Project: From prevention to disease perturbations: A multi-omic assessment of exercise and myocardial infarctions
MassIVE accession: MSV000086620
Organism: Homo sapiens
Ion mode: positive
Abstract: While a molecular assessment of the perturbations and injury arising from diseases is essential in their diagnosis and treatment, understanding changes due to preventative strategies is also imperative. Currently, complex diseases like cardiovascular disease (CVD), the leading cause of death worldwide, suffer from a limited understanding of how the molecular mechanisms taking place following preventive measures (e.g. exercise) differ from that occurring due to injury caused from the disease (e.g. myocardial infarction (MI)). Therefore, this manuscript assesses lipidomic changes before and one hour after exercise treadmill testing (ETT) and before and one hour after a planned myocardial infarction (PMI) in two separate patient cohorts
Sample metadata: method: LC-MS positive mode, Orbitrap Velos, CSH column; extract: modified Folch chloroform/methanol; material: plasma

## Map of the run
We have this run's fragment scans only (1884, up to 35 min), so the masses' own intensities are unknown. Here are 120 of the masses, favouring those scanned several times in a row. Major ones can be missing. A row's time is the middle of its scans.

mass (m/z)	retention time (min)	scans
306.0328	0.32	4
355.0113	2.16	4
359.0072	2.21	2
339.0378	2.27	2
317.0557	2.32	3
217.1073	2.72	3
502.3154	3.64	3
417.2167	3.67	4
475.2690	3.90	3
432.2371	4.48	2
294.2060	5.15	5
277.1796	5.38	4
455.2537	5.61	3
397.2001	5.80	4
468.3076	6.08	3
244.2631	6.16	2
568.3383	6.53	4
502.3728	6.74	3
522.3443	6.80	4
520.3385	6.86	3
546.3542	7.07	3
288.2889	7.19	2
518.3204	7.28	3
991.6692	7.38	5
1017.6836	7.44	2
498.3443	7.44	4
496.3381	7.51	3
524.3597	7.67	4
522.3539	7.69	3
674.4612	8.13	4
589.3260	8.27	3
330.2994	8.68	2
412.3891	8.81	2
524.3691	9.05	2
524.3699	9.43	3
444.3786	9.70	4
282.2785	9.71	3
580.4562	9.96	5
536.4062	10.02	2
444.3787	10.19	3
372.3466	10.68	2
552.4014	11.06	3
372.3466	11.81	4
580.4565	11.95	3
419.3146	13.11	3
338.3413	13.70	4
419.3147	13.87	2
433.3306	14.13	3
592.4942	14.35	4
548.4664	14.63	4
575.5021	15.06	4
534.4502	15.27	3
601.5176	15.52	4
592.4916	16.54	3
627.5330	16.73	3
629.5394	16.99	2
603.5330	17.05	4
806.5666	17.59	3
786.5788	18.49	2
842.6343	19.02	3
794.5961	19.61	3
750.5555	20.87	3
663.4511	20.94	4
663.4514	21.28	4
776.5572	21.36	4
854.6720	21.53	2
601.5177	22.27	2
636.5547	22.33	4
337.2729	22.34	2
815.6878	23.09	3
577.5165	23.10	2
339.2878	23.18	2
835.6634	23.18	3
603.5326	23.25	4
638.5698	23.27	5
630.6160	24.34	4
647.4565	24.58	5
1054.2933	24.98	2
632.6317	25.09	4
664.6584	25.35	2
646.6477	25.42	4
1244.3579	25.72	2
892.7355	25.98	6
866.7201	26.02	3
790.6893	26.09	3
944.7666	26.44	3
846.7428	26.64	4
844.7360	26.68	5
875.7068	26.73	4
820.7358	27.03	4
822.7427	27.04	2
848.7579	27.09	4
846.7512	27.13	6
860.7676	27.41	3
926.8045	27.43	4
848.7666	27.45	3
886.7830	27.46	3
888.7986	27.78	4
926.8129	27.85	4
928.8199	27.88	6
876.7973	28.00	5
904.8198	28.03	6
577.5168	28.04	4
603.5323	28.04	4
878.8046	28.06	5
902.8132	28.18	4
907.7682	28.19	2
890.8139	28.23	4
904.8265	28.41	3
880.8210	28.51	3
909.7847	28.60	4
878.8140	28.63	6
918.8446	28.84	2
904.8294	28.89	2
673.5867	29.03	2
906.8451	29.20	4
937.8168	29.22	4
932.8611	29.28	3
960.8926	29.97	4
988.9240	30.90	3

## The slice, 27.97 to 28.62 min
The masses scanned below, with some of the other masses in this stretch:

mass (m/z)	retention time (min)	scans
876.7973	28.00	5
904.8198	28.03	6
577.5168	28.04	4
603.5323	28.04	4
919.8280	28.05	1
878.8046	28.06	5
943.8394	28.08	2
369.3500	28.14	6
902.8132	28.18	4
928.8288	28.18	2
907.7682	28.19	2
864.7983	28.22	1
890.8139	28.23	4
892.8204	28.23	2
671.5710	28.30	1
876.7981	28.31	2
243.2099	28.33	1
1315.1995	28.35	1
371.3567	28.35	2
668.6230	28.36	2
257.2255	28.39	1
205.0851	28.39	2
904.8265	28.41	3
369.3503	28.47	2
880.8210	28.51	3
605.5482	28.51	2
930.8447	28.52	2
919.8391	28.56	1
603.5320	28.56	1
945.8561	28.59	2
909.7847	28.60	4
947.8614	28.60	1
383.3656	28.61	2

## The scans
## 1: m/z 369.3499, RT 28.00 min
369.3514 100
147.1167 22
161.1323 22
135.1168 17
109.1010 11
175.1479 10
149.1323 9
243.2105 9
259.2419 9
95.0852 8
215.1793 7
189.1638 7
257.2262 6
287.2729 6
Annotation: Ion formula C27H45+; adduct and structure open. Class: Steroids and steroid derivatives.
Peak assignments:
369.3514 precursor
287.2729 C21H35+ (C6H10 lost)
259.2419 C19H31+
257.2262 C19H29+
243.2105 C18H27+
215.1793 C16H23+
189.1638 C14H21+
175.1479 C13H19+
161.1323 C12H17+
149.1323 C11H17+
147.1167 C11H15+
135.1168 C10H15+
109.1010 C8H13+
95.0852 C7H11+

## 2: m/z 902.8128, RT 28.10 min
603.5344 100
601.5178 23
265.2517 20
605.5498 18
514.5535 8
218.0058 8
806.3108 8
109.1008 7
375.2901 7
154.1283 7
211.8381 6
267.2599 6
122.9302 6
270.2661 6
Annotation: Level 3: TG 54:3 | C57H104O6 | [M+NH4]+.
Peak assignments:
605.5498 C39H73O4+
603.5344 C39H71O4+
601.5178 C39H69O4+
375.2901 C24H39O3+
265.2517 C18H33O+
109.1008 C8H13+

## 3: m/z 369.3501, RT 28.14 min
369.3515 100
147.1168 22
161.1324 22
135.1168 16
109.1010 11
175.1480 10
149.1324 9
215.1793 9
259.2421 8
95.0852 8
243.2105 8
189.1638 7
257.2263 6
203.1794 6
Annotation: Ion formula C27H45+; adduct and structure open.
Peak assignments:
369.3515 precursor
259.2421 C19H31+
257.2263 C19H29+
243.2105 C18H27+
215.1793 C16H23+
203.1794 C15H23+
189.1638 C14H21+
175.1480 C13H19+
161.1324 C12H17+
149.1324 C11H17+
147.1168 C11H15+
135.1168 C10H15+
109.1010 C8H13+
95.0852 C7H11+

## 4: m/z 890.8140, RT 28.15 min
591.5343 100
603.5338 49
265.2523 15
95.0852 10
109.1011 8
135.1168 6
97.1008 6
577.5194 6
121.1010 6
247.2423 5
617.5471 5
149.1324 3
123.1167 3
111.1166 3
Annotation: [M+NH4]+ of TG 53:2, C56H104O6 (rule-based lipid annotation). Sum composition; the individual chains are not resolved.
Peak assignments:
617.5471 C40H73O4+
603.5338 C39H71O4+
591.5343 C38H71O4+
577.5194 C37H69O4+
265.2523 C18H33O+
247.2423 C18H31+
135.1168 C10H15+
121.1010 C9H13+
109.1011 C8H13+
97.1008 C7H13+
95.0852 C7H11+

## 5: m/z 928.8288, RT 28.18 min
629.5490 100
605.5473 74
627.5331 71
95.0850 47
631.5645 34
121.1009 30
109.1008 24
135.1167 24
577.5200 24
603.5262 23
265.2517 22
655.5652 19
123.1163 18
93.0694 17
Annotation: Level 3: TG 56:4 | C59H106O6 | [M+NH4]+. Sum composition; the individual chains are not resolved.
Peak assignments:
655.5652 C43H75O4+
631.5645 C41H75O4+
629.5490 C41H73O4+
627.5331 C41H71O4+
605.5473 C39H73O4+
577.5200 C37H69O4+
265.2517 C18H33O+
135.1167 C10H15+
123.1163 C9H15+
121.1009 C9H13+
109.1008 C8H13+
95.0850 C7H11+
93.0694 C7H9+

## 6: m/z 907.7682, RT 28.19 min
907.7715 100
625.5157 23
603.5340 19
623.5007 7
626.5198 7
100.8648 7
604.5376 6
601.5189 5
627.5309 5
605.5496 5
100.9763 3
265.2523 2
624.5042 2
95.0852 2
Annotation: Comes out with scan 2, and the two masses fit one molecule, C57H104O6, as [M+NH4]+ there and [M+Na]+ here. The ion is then C57H104NaO6+.
Peak assignments:
907.7715 precursor
627.5309 C39H72NaO4+
623.5007 C39H68NaO4+
601.5189 C39H69O4+
265.2523 C18H33O+
95.0852 C7H11+

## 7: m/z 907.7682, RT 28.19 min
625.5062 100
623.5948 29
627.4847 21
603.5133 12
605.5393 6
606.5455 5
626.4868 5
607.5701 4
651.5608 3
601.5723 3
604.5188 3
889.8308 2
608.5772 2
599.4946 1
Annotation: Elutes with scan 2, and together they fit one molecule, C57H104O6, as [M+NH4]+ there and [M+Na]+ here. So this ion is probably C57H104NaO6+.

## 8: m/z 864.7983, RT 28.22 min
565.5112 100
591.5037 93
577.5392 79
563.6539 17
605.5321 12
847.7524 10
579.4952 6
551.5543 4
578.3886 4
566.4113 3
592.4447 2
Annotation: Ion formula C54H106NO6+; adduct and structure open.

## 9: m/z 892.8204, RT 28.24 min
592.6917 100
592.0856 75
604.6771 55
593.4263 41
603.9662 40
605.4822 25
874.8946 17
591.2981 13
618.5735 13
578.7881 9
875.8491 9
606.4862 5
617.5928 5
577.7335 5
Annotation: Ion formula probably C56H108NO6+. What was isolated is the M+2 isotope of that ion.

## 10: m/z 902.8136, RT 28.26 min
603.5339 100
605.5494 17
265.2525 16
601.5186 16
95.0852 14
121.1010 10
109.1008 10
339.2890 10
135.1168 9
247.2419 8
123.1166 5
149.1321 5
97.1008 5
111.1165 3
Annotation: triacylglycerol; TG 54:3; C57H104O6; [M+NH4]+. Sum composition; the individual chains are not resolved.
Peak assignments:
605.5494 C39H73O4+
603.5339 C39H71O4+
601.5186 C39H69O4+
339.2890 C21H39O3+
265.2525 C18H33O+
247.2419 C18H31+
149.1321 C11H17+
135.1168 C10H15+
123.1166 C9H15+
121.1010 C9H13+
109.1008 C8H13+
97.1008 C7H13+
95.0852 C7H11+

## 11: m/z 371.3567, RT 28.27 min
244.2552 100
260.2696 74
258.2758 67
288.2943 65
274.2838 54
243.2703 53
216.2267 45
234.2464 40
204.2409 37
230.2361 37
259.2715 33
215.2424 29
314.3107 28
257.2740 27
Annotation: Ion formula probably C27H45+. What was isolated is the M+2 isotope of that ion.

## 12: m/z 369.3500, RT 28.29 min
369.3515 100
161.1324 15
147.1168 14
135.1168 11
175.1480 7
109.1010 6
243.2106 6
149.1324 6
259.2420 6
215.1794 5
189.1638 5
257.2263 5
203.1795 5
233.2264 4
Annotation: Ion formula C27H45+; adduct and structure open.
Peak assignments:
369.3515 precursor
259.2420 C19H31+
257.2263 C19H29+
243.2106 C18H27+
233.2264 C17H29+
215.1794 C16H23+
203.1795 C15H23+
189.1638 C14H21+
175.1480 C13H19+
161.1324 C12H17+
149.1324 C11H17+
147.1168 C11H15+
135.1168 C10H15+
109.1010 C8H13+

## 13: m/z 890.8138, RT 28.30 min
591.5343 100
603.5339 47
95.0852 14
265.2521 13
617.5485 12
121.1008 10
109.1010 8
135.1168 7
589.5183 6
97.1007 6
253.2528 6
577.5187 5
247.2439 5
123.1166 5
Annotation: Lipid: TG 53:2 (C56H104O6, [M+NH4]+).
Peak assignments:
617.5485 C40H73O4+
603.5339 C39H71O4+
591.5343 C38H71O4+
589.5183 C38H69O4+
577.5187 C37H69O4+
265.2521 C18H33O+
253.2528 C17H33O+
135.1168 C10H15+
123.1166 C9H15+
121.1008 C9H13+
109.1010 C8H13+
97.1007 C7H13+
95.0852 C7H11+

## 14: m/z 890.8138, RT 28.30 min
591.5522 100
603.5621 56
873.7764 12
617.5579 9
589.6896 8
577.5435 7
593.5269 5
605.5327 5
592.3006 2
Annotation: Ion formula probably C56H108NO6+. This scan alone may not settle the call.

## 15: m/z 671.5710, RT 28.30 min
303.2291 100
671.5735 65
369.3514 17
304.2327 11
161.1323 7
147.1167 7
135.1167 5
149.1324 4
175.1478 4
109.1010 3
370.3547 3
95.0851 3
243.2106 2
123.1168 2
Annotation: A weak lead: CE 18:2, C45H76O2, [M+Na]+.
Peak assignments:
671.5735 precursor
369.3514 C27H45+
303.2291 C18H32NaO2+
161.1323 C12H17+
147.1167 C11H15+
135.1167 C10H15+

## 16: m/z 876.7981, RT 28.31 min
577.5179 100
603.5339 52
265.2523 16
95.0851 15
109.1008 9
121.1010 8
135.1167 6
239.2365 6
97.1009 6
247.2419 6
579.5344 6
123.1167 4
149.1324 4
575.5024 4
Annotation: [M+NH4]+ of TG 52:2, C55H102O6 (rule-based lipid annotation). Only the total of carbons and double bonds is known.
Peak assignments:
603.5339 C39H71O4+
579.5344 C37H71O4+
577.5179 C37H69O4+
265.2523 C18H33O+
247.2419 C18H31+
239.2365 C16H31O+
135.1167 C10H15+
123.1167 C9H15+
121.1010 C9H13+
109.1008 C8H13+
97.1009 C7H13+
95.0851 C7H11+

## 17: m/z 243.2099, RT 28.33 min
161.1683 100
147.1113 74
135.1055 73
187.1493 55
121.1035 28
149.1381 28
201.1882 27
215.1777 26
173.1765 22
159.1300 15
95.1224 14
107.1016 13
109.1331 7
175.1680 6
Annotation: Ion formula C18H27+; adduct and structure open. This scan alone may not settle the call. Some main peaks are unassigned, so the spectrum may be mixed.

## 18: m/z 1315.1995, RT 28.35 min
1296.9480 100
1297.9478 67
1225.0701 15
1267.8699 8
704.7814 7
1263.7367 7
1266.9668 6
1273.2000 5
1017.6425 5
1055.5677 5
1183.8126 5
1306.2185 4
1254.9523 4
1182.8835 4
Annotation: Ion formula C90H156NO4+; adduct and structure open. Another ion of the same compound would help confirm this. Some main peaks are unassigned, so the spectrum may be mixed.

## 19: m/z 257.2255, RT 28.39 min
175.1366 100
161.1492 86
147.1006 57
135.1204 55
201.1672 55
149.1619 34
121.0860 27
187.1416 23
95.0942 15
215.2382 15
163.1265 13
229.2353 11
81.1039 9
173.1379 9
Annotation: Ion formula C19H29+; adduct and structure open. This scan alone may not settle the call. Some main peaks are unassigned, so the spectrum may be mixed.

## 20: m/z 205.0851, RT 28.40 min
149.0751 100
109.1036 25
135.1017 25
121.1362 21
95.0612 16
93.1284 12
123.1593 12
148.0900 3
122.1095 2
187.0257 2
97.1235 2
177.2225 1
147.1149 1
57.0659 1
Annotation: Ion formula C12H13O3+; adduct and structure open. This scan alone may not settle the call. Some main peaks are unassigned, so the spectrum may be mixed.

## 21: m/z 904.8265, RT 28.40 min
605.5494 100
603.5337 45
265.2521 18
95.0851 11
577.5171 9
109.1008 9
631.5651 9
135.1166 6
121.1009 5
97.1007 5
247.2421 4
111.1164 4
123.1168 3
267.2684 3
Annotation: Lipid: TG 54:2 (C57H106O6, [M+NH4]+).
Peak assignments:
631.5651 C41H75O4+
605.5494 C39H73O4+
603.5337 C39H71O4+
577.5171 C37H69O4+
265.2521 C18H33O+
135.1166 C10H15+
121.1009 C9H13+
109.1008 C8H13+
97.1007 C7H13+
95.0851 C7H11+

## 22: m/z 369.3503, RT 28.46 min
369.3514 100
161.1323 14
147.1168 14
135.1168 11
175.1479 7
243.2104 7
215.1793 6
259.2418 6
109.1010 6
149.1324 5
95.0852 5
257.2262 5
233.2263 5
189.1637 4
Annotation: Ion formula C27H45+; adduct and structure open. Class: Steroids and steroid derivatives.
Peak assignments:
369.3514 precursor
259.2418 C19H31+
257.2262 C19H29+
243.2104 C18H27+
233.2263 C17H29+
215.1793 C16H23+
189.1637 C14H21+
175.1479 C13H19+
161.1323 C12H17+
149.1324 C11H17+
147.1168 C11H15+
135.1168 C10H15+
109.1010 C8H13+
95.0852 C7H11+

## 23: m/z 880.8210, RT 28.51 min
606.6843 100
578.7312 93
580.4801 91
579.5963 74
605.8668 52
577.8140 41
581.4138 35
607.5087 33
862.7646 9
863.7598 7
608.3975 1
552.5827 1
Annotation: Ion formula probably C55H108NO6+. What was isolated is the M+2 isotope of that ion.

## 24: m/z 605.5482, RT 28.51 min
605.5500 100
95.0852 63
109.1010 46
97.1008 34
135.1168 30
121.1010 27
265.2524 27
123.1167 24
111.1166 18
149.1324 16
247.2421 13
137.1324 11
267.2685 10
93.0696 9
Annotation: Ion formula C39H73O4+; adduct and structure open.
Peak assignments:
605.5500 precursor
267.2685 C18H35O+
265.2524 C18H33O+
247.2421 C18H31+
149.1324 C11H17+
137.1324 C10H17+
135.1168 C10H15+
123.1167 C9H15+
121.1010 C9H13+
111.1166 C8H15+
109.1010 C8H13+
97.1008 C7H13+
95.0852 C7H11+
93.0696 C7H9+

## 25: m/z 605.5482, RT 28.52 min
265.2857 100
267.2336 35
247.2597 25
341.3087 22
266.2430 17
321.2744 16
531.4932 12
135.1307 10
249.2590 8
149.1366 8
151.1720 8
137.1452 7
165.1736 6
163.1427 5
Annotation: Ion formula probably C39H73O4+. Some main peaks are unassigned, so the spectrum may be mixed.

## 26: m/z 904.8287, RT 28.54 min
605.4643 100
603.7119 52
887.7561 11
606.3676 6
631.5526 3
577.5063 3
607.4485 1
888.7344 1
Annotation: Ion formula C57H110NO6+; adduct and structure open. This scan alone may not settle the call. Some main peaks are unassigned, so the spectrum may be mixed.

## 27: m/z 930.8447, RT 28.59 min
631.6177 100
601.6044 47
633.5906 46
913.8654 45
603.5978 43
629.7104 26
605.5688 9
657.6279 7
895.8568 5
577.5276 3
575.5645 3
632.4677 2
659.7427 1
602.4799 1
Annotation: Ion formula C59H112NO6+; adduct and structure open.

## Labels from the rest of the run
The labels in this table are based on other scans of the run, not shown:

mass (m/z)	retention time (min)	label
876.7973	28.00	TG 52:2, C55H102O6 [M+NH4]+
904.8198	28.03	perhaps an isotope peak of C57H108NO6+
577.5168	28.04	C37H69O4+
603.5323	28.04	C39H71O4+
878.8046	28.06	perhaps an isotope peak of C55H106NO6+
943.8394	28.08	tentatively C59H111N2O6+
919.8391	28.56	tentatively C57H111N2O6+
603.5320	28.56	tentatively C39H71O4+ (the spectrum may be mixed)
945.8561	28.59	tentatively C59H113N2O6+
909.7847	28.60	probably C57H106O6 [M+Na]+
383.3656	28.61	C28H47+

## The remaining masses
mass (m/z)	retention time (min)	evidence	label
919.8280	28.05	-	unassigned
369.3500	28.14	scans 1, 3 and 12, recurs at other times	C27H45+ (perhaps background, or a peak's tail)
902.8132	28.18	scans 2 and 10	TG 54:3, C57H104O6 [M+NH4]+
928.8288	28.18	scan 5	TG 56:4, C59H106O6 [M+NH4]+
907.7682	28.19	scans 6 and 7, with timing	probably [M+Na]+ of the molecule that gives 902.8132 (TG 54:3)
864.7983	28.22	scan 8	probably C54H106NO6+
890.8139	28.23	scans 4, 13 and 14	TG 53:2, C56H104O6 [M+NH4]+
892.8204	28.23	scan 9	perhaps an isotope peak of C56H108NO6+
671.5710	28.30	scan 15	tentatively CE 18:2, C45H76O2 [M+Na]+
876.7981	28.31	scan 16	TG 52:2, C55H102O6 [M+NH4]+
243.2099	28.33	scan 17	probably C18H27+ (the spectrum may be mixed)
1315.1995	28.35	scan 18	probably C90H156NO4+ (the spectrum may be mixed)
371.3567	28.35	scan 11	perhaps an isotope peak of C27H45+
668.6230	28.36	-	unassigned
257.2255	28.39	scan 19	probably C19H29+ (the spectrum may be mixed)
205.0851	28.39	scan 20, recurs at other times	probably C12H13O3+ (the spectrum may be mixed) (perhaps background, or a peak's tail)
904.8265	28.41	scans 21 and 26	TG 54:2, C57H106O6 [M+NH4]+
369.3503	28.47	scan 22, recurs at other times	C27H45+ (perhaps background, or a peak's tail)
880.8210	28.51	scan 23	perhaps an isotope peak of C55H108NO6+
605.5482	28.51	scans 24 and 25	C39H73O4+
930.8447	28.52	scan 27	probably C59H112NO6+
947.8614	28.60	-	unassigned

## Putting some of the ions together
- At 28.18 min, 2 masses probably come from one molecule, TG 54:3 (C57H104O6): 902.8132 [M+NH4]+ and 907.7682 [M+Na]+.